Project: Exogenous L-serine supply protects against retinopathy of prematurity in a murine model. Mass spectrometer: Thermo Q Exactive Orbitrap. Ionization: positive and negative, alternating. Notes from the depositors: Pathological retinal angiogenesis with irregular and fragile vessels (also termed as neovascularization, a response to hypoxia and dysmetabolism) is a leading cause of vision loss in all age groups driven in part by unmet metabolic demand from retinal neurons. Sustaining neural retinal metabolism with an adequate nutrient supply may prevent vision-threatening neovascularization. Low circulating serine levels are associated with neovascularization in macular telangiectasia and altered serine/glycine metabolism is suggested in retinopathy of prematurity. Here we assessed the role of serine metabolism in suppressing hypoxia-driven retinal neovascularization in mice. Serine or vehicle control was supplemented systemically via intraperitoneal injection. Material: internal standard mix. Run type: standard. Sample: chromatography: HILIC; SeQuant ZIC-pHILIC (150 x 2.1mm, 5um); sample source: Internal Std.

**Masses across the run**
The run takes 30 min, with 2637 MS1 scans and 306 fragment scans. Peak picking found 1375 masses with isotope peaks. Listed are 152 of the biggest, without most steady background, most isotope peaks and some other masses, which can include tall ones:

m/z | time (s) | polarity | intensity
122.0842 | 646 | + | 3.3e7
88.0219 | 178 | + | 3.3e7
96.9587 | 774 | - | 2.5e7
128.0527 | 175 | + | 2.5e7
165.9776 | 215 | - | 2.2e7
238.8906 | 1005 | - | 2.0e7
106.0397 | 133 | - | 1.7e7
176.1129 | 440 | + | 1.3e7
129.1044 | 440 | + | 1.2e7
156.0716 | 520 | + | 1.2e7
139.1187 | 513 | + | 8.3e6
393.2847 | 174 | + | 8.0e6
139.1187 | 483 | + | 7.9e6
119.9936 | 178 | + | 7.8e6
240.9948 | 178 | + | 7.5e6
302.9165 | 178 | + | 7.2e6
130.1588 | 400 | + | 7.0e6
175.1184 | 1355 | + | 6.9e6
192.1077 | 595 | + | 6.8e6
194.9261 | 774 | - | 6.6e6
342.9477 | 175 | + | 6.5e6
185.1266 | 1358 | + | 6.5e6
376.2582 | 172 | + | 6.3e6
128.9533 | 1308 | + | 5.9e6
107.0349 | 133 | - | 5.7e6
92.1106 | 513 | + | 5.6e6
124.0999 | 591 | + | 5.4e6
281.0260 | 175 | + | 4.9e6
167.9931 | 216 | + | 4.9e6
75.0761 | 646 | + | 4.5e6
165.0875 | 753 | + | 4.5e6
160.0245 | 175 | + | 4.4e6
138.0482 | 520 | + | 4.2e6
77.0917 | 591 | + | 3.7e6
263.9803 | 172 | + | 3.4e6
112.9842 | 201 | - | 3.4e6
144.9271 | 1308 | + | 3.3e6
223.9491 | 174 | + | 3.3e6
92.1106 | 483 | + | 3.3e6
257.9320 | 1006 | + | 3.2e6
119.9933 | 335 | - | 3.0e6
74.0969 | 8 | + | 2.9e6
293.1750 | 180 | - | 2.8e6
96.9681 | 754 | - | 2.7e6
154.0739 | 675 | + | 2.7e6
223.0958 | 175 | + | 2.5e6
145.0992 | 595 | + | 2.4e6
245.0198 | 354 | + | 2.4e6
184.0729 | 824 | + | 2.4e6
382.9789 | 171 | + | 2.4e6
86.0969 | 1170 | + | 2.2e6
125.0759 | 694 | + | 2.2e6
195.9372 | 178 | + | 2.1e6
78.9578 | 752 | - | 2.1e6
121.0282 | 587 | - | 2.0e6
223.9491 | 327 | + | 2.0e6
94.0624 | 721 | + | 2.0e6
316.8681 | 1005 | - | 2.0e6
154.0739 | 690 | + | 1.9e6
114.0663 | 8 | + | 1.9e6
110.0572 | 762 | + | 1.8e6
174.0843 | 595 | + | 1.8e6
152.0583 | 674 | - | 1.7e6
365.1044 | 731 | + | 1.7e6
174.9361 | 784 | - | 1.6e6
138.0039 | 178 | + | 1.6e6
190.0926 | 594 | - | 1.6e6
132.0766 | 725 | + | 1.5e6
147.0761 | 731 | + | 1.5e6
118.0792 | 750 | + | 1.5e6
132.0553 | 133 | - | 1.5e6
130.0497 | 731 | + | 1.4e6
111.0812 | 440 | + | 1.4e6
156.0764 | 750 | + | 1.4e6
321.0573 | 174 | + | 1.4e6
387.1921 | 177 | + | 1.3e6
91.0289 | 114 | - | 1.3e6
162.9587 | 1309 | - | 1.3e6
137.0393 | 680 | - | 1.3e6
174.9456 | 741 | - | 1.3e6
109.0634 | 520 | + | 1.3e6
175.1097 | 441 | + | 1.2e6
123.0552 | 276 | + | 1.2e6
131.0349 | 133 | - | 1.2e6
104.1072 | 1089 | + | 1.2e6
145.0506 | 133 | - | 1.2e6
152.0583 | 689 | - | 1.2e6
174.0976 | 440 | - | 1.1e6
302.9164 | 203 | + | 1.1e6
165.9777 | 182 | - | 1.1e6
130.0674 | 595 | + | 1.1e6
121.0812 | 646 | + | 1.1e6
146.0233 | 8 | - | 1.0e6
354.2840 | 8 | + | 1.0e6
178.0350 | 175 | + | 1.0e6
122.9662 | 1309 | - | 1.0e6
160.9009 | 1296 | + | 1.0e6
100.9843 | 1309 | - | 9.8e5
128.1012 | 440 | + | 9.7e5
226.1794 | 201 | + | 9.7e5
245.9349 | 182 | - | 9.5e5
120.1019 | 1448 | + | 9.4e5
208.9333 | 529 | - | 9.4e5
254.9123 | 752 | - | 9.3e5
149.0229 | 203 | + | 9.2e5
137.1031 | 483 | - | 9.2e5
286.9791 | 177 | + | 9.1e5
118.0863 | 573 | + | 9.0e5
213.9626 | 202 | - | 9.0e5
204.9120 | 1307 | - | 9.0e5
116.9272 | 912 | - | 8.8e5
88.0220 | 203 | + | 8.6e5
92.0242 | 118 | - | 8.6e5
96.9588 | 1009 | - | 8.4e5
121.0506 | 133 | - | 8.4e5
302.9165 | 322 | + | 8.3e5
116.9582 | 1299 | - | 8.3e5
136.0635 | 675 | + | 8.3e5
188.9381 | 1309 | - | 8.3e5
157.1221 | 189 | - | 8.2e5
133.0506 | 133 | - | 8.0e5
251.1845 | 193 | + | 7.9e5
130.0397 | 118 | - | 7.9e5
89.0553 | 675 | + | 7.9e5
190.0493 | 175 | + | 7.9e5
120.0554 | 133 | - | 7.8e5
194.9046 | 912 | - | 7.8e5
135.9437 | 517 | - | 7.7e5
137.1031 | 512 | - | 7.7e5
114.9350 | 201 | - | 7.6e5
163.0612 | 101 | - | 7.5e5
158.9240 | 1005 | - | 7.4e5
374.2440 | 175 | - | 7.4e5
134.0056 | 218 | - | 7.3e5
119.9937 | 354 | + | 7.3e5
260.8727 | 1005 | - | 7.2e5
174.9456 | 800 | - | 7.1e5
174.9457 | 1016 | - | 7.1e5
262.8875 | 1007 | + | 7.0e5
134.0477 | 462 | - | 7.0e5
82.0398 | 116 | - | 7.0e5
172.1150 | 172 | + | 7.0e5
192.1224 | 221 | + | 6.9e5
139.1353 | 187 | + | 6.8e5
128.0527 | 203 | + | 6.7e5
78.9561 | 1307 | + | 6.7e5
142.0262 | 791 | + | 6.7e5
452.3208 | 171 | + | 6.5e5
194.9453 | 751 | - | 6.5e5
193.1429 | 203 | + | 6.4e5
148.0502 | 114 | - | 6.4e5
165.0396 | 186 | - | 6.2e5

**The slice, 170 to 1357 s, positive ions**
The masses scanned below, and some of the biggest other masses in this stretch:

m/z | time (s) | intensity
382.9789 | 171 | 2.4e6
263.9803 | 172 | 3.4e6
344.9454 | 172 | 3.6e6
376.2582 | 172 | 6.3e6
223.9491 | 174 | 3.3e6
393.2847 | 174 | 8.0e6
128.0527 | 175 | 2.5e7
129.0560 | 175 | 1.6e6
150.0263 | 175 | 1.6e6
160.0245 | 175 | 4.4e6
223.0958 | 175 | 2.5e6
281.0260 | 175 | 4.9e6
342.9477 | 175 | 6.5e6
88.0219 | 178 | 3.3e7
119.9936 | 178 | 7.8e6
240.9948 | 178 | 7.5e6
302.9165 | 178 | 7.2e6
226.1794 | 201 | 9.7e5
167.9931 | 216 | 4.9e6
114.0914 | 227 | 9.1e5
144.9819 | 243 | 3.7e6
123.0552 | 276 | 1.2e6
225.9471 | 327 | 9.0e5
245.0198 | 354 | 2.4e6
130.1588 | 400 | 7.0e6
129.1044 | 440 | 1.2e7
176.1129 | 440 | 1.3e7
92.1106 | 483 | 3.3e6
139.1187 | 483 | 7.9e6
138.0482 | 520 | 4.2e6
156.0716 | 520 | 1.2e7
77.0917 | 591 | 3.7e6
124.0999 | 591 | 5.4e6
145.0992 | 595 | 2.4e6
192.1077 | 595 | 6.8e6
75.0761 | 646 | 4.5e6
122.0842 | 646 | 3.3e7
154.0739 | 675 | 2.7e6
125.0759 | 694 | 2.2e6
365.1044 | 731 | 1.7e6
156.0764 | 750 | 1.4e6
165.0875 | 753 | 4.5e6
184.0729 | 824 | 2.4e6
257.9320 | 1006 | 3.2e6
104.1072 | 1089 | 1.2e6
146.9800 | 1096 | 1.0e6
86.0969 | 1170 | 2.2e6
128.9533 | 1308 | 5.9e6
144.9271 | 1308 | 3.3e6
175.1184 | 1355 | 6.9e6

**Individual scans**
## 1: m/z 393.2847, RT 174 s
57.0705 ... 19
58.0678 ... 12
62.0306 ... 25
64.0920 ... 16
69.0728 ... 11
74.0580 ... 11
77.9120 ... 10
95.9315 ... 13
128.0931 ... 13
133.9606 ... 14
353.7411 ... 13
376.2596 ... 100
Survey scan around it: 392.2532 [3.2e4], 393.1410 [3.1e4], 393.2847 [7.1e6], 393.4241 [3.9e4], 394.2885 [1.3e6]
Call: Ion formula probably C21H37N4O3+. This scan alone may not settle the call. Estimated probability 0.70.
Peak formulas, by exact mass: 57.0705: C4H9+ | 376.2596: C21H34N3O3+

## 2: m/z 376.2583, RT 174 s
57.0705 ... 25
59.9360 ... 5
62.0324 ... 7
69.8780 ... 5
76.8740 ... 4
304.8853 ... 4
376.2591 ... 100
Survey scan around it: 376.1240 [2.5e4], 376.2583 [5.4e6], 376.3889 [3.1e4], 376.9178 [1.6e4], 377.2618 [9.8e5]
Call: Appears at about the same time as scan 1, which has this ion among its fragments, so it may be a piece formed before the scan. Without that clue: Ion formula probably C21H34N3O3+. This ion alone may not settle the call.

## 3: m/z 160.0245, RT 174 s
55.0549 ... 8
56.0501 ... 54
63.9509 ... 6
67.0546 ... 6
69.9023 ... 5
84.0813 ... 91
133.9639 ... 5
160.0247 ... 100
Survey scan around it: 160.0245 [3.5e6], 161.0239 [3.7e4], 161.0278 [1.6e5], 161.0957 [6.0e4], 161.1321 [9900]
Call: Tentative formulas, best first: C6H10NS2+, score 0.87. Under C6H10NS2+: assigned ions: 84.0813 C5H10N+, 67.0546 C5H7+, 56.0501 C3H6N+, 55.0549 C4H7+.

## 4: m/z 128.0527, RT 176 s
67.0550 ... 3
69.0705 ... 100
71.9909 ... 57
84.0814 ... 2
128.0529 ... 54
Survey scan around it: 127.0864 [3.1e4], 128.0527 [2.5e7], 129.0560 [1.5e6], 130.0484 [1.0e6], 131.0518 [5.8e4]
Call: Composition C6H10NS+; not identified further. Estimated probability 1.00.
Peak formulas, by exact mass: 69.0705: C5H9+ | 71.9909: C2H2NS+ | 128.0529: precursor

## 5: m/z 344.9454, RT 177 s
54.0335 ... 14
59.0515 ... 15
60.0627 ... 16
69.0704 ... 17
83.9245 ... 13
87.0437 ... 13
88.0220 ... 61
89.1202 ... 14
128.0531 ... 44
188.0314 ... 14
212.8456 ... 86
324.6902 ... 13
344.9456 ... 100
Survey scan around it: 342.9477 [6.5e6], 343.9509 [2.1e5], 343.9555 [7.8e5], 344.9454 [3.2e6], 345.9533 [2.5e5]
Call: No confident match or formula.

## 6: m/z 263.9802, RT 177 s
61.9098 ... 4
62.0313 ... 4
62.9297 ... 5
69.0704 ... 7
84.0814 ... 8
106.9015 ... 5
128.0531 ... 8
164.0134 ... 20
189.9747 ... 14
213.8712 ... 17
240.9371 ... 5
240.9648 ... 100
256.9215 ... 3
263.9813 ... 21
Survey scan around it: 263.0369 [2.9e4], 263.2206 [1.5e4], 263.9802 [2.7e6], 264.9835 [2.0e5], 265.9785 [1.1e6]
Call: Not annotated.

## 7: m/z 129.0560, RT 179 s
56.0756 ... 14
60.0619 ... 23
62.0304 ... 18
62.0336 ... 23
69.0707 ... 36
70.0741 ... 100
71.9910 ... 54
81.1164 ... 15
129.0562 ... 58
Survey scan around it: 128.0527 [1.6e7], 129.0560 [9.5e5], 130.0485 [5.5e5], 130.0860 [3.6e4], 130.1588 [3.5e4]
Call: Composition C6H10NS+; not identified further. The selected precursor is its M+1 isotope peak.

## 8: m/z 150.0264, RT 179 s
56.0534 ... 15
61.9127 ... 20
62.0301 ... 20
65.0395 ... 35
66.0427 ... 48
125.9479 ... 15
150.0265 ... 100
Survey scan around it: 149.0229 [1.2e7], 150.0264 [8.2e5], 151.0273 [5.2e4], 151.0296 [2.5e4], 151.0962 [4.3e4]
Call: Ion formula probably C8H5O3+. The selected precursor is its M+1 isotope peak.

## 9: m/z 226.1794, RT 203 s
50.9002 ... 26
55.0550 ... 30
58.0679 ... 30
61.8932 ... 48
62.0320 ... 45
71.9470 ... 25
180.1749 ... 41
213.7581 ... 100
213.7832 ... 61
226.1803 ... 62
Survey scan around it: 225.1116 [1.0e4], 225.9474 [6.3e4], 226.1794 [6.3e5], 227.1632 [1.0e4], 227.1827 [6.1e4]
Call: Composition C13H24NO2+; not identified further. This scan alone may not settle the call. Much of the strong signal is not assigned to this ion.

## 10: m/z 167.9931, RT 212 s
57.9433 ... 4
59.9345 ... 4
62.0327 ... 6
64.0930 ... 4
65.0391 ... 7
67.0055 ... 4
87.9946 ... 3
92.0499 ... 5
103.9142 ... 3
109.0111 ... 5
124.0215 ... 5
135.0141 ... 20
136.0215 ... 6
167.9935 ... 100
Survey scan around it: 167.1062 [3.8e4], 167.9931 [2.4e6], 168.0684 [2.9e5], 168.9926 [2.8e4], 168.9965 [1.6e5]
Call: Ion C7H6NS2+, likely [M+H]+ of C7H5NS2; structure open. The call may need more than this one scan. Estimated probability 0.70.
Possible structures for C7H5NS2 [M+H]+ (probability): 35% 2-Mercaptobenzothiazole, Sc1nc2ccccc2s1 | 65% other
Peak formulas, by exact mass: 65.0391: C5H5+ | 92.0499: C6H6N+ | 109.0111: C6H5S+ | 124.0215: C6H6NS+ | 135.0141: C7H5NS+• | 136.0215: C7H6NS+ | 167.9935: precursor

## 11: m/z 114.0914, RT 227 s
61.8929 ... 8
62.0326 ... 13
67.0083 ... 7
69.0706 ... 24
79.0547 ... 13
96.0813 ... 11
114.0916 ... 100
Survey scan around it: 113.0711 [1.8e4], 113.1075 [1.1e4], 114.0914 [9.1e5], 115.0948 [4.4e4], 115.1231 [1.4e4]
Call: [M+H]+ of C6H11NO; best candidate, uncertain: Caprolactam, OC1=NCCCCC1. Estimated probability 0.58.
Possible structures for C6H11NO [M+H]+ (probability): 58% Caprolactam, OC1=NCCCCC1 | 6% 2-iminocyclohexan-1-ol, N=C1CCCCC1O | 5% 4-aminocyclohex-3-en-1-ol, NC1=CCC(O)CC1 | 5% Cyclohexanone oxime, ON=C1CCCCC1 | 26% other
Peak formulas, by exact mass: 69.0706: C5H9+ | 79.0547: C6H7+ | 96.0813: C6H10N+ | 114.0916: precursor

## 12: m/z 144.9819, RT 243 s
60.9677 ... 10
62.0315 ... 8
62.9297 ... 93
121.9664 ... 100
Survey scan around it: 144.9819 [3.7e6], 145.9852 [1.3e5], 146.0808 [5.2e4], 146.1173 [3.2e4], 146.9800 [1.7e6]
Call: Likely inorganic or metal-containing ion. Estimated probability 0.65.

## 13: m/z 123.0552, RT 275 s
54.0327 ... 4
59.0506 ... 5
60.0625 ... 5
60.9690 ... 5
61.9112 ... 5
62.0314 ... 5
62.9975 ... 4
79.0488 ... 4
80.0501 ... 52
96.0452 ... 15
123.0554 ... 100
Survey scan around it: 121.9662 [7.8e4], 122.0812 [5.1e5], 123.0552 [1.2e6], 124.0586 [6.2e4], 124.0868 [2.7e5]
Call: [M+H]+ of C6H6N2O; best candidate, uncertain: Nicotinamide, NC(=O)c1cccnc1. Estimated probability 0.55.
Possible structures for C6H6N2O [M+H]+ (probability): 55% Nicotinamide, NC(=O)c1cccnc1 | 22% Isonicotinamide, NC(=O)c1ccncc1 | 23% other
Peak formulas, by exact mass: 80.0501: C5H6N+ | 96.0452: C5H6NO+ | 123.0554: precursor

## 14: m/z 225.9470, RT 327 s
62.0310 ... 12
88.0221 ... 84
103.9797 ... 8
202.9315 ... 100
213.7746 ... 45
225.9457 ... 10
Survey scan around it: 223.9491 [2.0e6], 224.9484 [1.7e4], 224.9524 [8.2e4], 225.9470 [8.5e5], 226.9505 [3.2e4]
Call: Likely inorganic or metal-containing ion. Estimated probability 0.65.

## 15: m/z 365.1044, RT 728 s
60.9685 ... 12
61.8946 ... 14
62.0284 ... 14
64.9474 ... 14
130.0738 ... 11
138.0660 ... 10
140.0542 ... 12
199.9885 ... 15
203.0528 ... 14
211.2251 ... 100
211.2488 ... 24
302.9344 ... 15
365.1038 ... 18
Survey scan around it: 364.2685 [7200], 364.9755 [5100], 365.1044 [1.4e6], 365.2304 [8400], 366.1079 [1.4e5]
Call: Precursor loses C6H10O5 to 203.0528.

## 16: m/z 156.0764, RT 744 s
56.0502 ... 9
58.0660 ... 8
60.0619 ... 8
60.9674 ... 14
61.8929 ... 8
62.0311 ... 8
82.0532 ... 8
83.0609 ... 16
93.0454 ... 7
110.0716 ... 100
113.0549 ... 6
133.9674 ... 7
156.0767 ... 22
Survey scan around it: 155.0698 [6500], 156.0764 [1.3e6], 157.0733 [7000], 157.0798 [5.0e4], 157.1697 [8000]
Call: Likely histidine, NC(Cc1c[nH]cn1)C(=O)O (C6H9N3O2, [M+H]+). Estimated probability 0.89. Class: Carboxylic acids and derivatives.
Possible structures for C6H9N3O2 [M+H]+ (probability): 89% histidine, NC(Cc1c[nH]cn1)C(=O)O | 11% other
Peak formulas, by exact mass: 56.0502: C3H6N+ | 58.0660: C3H8N+ | 83.0609: C4H7N2+ from *Cc1c[nH]cn1 | 93.0454: C5H5N2+ | 110.0716: C5H8N3+ histidine immonium | 156.0767: precursor

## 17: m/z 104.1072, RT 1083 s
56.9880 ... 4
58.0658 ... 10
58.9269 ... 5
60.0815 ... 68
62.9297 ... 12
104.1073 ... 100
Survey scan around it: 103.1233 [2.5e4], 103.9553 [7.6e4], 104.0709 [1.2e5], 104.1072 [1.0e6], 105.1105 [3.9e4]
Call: [M]+ of C5H14NO; a weak lead is Choline, C[N+](C)(C)CCO or something close to it. Estimated probability 0.61. Class: Organonitrogen compounds.
Possible structures for C5H14NO [M]+ (probability): 46% Choline, C[N+](C)(C)CCO | 54% other
Peak formulas, by exact mass: 58.0658: C3H8N+ | 60.0815: C3H10N+ | 104.1073: precursor

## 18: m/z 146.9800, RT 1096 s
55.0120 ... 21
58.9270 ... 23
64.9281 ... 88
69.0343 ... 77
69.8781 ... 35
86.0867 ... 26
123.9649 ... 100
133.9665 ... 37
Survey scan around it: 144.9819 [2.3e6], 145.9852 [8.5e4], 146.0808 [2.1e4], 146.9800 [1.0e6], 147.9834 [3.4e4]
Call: Likely inorganic or metal-containing ion. Estimated probability 0.65.

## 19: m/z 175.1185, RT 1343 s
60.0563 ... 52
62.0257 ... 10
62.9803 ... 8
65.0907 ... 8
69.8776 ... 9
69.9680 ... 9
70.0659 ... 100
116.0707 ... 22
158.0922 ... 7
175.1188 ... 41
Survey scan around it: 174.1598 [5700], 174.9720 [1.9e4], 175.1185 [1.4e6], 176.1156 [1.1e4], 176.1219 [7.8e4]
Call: [M+H]+ of C6H14N4O2; best candidate, uncertain: Arginine, NC(N)=NCCCC(N)C(=O)O. Estimated probability 0.66. Class: Carboxylic acids and derivatives.
Possible structures for C6H14N4O2 [M+H]+ (probability): 66% Arginine, NC(N)=NCCCC(N)C(=O)O | 34% other
Peak formulas, by exact mass: 70.0659: C4H8N+ | 116.0707: C5H10NO2+ | 158.0922: C6H12N3O2+ | 175.1188: precursor

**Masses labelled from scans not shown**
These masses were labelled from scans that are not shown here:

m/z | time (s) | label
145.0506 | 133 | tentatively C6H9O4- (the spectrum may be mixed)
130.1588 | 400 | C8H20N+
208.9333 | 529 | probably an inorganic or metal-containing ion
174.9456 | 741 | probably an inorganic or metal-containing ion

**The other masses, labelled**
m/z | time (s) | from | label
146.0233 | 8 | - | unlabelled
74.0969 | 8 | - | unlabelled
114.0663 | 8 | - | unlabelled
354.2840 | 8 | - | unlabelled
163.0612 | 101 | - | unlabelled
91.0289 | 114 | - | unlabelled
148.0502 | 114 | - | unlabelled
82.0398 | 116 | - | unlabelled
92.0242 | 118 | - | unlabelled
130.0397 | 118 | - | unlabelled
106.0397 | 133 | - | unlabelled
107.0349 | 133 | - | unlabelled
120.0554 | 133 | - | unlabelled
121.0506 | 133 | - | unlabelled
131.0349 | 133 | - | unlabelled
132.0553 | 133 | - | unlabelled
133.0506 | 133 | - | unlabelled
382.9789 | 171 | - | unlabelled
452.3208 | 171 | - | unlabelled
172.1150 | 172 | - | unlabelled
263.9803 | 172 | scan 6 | unlabelled
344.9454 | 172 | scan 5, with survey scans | probably an isotope peak of 342.9477
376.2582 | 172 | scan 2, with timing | C21H34N3O3+, probably an in-source fragment of the molecule that gives 393.2847 (tentatively C21H37N4O3+)
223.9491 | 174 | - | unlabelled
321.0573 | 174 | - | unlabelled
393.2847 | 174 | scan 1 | tentatively C21H37N4O3+
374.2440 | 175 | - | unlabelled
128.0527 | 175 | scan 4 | C6H10NS+
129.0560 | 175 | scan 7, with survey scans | probably an isotope peak of 128.0527
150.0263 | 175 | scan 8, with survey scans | probably an isotope peak of 149.0229
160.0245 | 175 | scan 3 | unlabelled
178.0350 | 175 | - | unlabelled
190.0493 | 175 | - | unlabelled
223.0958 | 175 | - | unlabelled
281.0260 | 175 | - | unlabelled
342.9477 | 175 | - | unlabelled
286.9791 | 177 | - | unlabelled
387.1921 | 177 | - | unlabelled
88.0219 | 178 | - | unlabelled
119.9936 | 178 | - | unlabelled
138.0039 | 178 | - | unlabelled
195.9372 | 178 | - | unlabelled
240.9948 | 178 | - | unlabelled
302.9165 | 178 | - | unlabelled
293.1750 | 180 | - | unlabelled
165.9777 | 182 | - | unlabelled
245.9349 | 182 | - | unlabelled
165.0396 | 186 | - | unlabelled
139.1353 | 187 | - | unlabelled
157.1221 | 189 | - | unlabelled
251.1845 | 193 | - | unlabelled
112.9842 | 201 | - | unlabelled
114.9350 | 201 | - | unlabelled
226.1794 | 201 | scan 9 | probably C13H24NO2+ (the spectrum may be mixed)
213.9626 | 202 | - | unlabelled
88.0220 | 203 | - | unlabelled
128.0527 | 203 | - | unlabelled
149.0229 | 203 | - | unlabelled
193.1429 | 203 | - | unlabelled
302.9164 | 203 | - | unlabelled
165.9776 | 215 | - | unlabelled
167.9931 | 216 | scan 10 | probably C7H5NS2 [M+H]+
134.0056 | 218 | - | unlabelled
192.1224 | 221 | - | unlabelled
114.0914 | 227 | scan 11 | tentatively Caprolactam, C6H11NO [M+H]+, usually a lab contaminant
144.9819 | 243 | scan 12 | probably an inorganic or metal-containing ion
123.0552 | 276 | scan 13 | tentatively Nicotinamide, C6H6N2O [M+H]+
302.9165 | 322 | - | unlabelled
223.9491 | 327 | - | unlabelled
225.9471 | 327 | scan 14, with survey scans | probably an isotope peak of 223.9491
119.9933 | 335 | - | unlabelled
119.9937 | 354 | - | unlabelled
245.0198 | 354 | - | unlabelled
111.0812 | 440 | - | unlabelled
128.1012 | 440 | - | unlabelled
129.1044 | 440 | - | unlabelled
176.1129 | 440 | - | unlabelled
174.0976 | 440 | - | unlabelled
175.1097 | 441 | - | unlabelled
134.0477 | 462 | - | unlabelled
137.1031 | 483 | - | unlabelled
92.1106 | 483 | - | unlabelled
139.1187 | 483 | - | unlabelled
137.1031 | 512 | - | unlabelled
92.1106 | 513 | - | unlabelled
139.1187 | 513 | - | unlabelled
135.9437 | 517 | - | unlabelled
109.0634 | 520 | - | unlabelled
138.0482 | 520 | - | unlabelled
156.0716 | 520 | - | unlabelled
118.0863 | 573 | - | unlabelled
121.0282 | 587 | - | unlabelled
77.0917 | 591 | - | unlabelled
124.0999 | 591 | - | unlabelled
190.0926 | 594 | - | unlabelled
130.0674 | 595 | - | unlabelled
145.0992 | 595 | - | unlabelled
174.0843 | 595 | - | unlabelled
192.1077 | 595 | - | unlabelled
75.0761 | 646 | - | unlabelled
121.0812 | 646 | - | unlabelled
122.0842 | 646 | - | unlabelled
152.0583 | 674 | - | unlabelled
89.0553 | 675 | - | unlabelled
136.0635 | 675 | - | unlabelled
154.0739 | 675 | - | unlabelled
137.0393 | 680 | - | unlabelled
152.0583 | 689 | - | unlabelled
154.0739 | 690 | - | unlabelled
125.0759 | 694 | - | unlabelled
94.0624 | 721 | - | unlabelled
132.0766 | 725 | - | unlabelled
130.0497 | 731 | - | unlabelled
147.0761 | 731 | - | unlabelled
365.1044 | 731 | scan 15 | unlabelled
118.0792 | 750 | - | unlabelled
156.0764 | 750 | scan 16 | likely histidine, C6H9N3O2 [M+H]+
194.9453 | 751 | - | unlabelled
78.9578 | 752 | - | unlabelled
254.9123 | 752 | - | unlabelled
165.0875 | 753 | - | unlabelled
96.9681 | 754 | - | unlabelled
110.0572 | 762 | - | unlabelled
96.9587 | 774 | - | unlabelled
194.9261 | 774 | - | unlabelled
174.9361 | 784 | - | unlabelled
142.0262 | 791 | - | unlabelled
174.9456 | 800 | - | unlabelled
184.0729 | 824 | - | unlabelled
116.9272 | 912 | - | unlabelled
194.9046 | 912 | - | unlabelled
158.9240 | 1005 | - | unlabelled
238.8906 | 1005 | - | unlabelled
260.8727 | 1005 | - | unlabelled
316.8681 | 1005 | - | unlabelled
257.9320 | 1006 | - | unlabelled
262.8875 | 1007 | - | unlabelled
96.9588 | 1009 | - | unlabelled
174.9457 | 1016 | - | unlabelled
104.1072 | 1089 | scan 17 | tentatively Choline or an isomer, C5H14NO [M]+
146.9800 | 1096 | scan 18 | probably an inorganic or metal-containing ion
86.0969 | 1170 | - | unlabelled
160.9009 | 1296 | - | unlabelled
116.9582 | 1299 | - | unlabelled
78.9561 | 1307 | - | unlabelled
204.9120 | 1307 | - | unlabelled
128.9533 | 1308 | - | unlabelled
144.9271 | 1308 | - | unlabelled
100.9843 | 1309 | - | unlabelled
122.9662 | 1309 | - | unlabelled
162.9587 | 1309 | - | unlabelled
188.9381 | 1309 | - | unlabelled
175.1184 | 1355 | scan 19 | tentatively Arginine, C6H14N4O2 [M+H]+
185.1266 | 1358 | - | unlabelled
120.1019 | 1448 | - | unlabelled